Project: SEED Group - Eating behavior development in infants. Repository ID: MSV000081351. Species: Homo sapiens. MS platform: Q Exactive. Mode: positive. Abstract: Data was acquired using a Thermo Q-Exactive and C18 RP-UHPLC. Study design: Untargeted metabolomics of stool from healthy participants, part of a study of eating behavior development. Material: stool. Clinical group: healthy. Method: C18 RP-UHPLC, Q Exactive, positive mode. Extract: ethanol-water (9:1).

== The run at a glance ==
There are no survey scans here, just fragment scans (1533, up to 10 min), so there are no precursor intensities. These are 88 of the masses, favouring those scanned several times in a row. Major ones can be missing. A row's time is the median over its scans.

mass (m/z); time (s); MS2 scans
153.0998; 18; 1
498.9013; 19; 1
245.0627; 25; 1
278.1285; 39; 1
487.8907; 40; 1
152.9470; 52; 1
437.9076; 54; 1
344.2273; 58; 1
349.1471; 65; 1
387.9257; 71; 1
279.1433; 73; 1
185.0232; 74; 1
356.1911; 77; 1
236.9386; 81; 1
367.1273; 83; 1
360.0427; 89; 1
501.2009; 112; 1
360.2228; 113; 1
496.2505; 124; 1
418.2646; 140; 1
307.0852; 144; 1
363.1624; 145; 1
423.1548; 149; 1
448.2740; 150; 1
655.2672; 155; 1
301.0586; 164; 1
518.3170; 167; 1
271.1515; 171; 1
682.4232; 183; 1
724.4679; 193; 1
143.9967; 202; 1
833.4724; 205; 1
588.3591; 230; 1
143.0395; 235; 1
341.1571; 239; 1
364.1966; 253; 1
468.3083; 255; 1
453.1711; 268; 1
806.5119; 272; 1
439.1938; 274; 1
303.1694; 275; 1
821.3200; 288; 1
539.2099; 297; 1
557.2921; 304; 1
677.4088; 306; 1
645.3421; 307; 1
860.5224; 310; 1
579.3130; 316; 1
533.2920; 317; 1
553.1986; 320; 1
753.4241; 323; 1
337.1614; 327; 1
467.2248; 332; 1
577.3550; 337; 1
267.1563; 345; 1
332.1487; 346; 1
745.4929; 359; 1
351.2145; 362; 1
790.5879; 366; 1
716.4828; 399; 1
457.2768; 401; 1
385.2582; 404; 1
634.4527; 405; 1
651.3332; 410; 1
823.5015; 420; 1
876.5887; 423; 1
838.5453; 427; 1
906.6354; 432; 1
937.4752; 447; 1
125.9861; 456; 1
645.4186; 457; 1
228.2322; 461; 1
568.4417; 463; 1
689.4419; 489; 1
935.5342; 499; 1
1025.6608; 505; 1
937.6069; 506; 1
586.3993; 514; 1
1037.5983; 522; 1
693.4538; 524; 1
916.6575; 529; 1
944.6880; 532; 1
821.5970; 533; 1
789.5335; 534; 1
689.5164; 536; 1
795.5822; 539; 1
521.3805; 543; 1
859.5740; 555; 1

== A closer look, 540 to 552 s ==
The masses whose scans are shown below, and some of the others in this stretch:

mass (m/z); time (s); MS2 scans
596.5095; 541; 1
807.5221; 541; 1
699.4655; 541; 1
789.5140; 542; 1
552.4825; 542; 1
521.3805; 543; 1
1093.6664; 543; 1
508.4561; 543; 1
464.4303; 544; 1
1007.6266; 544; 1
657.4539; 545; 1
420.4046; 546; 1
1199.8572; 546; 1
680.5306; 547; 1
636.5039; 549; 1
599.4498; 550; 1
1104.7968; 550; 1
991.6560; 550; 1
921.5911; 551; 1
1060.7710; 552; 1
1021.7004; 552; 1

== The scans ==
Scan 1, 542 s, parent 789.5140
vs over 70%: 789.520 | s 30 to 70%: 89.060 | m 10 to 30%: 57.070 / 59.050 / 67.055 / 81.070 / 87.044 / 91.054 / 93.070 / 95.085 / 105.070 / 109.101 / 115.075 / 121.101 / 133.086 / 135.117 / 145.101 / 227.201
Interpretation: Fragments with one fitting formula: 145.101 C11H13+, 135.117 C10H15+, 121.101 C9H13+, 115.075 C6H11O2+, 109.101 C8H13+, 105.070 C8H9+, 95.085 C7H11+, 93.070 C7H9+, 91.054 C7H7+, 89.060 C4H9O2+, 87.044 C4H7O2+, 81.070 C6H9+, 67.055 C5H7+, 59.050 C3H7O+, 57.070 C4H9+.

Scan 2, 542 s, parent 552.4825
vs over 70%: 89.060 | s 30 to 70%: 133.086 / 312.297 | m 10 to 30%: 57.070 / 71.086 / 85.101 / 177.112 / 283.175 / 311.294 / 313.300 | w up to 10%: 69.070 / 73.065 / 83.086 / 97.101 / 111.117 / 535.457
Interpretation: Tentatively CCCCCCCCCCCCCCCCCCOCCOCCOCCOCCOCCOCCO or a related isomer (C30H62O7, [M+NH4]+).
Peaks: 535.457 C30H63O7+ loss of NH3; 283.175 C12H27O7+; 111.117 C8H15+; 97.101 C7H13+; 85.101 C6H13+; 83.086 C6H11+; 73.065 C4H9O+; 71.086 C5H11+; 69.070 C5H9+; 57.070 C4H9+

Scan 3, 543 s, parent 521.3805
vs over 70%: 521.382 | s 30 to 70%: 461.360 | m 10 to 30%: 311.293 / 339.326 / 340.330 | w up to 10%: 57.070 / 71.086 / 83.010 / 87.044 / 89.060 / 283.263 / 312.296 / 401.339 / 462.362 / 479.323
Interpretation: C29H54NaO6+; most likely C29H54O6 as [M+Na]+. No structure assigned.
Peaks: 521.382 precursor; 461.360 C27H50NaO4+ loss of C2H4O2; 401.339 C25H46NaO2+ loss of C4H8O4; 339.326 C22H43O2+ loss of C7H11NaO4; 311.293 C20H39O2+; 283.263 C18H35O2+; 87.044 C4H7O2+; 83.010 C2H4NaO2+; 71.086 C5H11+; 57.070 C4H9+

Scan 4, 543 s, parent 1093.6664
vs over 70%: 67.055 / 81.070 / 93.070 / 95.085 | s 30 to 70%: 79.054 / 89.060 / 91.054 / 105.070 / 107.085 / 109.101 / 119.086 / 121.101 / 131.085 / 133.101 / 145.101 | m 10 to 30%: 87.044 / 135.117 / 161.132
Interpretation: Fragments with one fitting formula: 161.132 C12H17+, 145.101 C11H13+, 135.117 C10H15+, 131.085 C10H11+, 121.101 C9H13+, 119.086 C9H11+, 109.101 C8H13+, 107.085 C8H11+, 105.070 C8H9+, 95.085 C7H11+, 93.070 C7H9+, 91.054 C7H7+, 89.060 C4H9O2+, 87.044 C4H7O2+, 81.070 C6H9+, 79.054 C6H7+, 67.055 C5H7+.

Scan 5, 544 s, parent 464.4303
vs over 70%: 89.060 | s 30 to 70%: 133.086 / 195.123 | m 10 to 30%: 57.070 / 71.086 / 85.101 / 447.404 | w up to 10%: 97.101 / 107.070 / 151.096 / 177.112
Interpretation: Tentatively 2-[2-[2-(2-octadecoxyethoxy)ethoxy]ethoxy]ethanol, CCCCCCCCCCCCCCCCCCOCCOCCOCCOCCO or a related isomer (C26H54O5, [M+NH4]+).
Peaks: 447.404 C26H55O5+ loss of NH3; 195.123 C8H19O5+; 151.096 C6H15O4+; 107.070 C4H11O3+; 97.101 C7H13+; 85.101 C6H13+; 71.086 C5H11+; 57.070 C4H9+

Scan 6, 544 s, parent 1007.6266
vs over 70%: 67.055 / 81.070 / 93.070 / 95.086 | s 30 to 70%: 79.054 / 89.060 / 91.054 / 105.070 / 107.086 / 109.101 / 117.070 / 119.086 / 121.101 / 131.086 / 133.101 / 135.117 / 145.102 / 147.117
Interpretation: Fragments with one fitting formula: 147.117 C11H15+, 145.102 C11H13+, 135.117 C10H15+, 131.086 C10H11+, 121.101 C9H13+, 119.086 C9H11+, 117.070 C9H9+, 109.101 C8H13+, 107.086 C8H11+, 105.070 C8H9+, 95.086 C7H11+, 93.070 C7H9+, 91.054 C7H7+, 89.060 C4H9O2+, 81.070 C6H9+, 79.054 C6H7+, 67.055 C5H7+.

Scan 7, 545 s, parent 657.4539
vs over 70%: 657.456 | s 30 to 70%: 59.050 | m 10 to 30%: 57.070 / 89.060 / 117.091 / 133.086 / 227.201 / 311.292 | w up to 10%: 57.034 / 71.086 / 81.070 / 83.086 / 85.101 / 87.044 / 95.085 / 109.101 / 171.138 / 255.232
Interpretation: Fragments with one fitting formula: 171.138 C10H19O2+, 117.091 C6H13O2+, 109.101 C8H13+, 95.085 C7H11+, 89.060 C4H9O2+, 87.044 C4H7O2+, 85.101 C6H13+, 83.086 C6H11+, 81.070 C6H9+, 71.086 C5H11+, 59.050 C3H7O+, 57.070 C4H9+, 57.034 C3H5O+.

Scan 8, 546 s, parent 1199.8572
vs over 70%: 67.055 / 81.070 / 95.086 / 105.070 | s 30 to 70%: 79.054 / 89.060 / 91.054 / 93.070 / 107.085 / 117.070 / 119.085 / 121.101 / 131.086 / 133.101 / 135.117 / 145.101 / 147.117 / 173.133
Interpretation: Fragments with one fitting formula: 147.117 C11H15+, 145.101 C11H13+, 135.117 C10H15+, 131.086 C10H11+, 121.101 C9H13+, 119.085 C9H11+, 117.070 C9H9+, 107.085 C8H11+, 105.070 C8H9+, 95.086 C7H11+, 93.070 C7H9+, 91.054 C7H7+, 89.060 C4H9O2+, 81.070 C6H9+, 79.054 C6H7+, 67.055 C5H7+.

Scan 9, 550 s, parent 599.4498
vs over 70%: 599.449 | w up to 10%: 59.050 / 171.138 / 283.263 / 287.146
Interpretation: Best ion formula, uncertain: C32H64NaO8+.
Peaks: 599.449 precursor; 287.146 C12H24NaO6+; 283.263 C18H35O2+; 171.138 C10H19O2+; 59.050 C3H7O+

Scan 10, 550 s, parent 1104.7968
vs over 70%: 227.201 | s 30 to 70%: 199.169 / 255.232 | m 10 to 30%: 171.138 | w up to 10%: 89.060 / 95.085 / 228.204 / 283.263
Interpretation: Fragments with one fitting formula: 171.138 C10H19O2+, 89.060 C4H9O2+.

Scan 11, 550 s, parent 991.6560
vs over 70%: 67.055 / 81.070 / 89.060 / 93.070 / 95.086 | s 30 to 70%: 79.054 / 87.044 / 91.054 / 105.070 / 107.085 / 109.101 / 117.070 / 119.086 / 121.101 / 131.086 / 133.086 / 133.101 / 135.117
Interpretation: Fragments with one fitting formula: 135.117 C10H15+, 131.086 C10H11+, 121.101 C9H13+, 119.086 C9H11+, 117.070 C9H9+, 109.101 C8H13+, 107.085 C8H11+, 105.070 C8H9+, 95.086 C7H11+, 93.070 C7H9+, 91.054 C7H7+, 89.060 C4H9O2+, 87.044 C4H7O2+, 81.070 C6H9+, 79.054 C6H7+, 67.055 C5H7+.

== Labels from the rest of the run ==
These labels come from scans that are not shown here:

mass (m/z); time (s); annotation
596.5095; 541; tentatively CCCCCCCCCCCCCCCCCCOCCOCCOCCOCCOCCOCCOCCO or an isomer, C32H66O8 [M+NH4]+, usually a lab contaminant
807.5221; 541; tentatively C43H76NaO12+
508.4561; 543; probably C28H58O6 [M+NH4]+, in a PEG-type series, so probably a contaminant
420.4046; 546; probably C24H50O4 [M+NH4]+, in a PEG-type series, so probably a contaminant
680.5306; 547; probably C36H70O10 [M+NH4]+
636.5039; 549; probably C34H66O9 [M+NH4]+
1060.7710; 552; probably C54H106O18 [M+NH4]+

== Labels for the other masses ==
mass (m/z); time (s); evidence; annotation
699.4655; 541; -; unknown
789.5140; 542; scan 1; unknown
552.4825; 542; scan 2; tentatively CCCCCCCCCCCCCCCCCCOCCOCCOCCOCCOCCOCCO or an isomer, C30H62O7 [M+NH4]+, usually a lab contaminant
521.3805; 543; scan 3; probably C29H54O6 [M+Na]+
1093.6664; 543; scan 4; unknown
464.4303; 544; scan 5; tentatively 2-[2-[2-(2-octadecoxyethoxy)ethoxy]ethoxy]ethanol or an isomer, C26H54O5 [M+NH4]+, usually a lab contaminant
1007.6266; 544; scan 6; unknown
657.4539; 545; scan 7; unknown
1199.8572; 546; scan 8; unknown
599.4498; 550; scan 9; tentatively C32H64NaO8+
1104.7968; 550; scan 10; unknown
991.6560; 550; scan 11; unknown
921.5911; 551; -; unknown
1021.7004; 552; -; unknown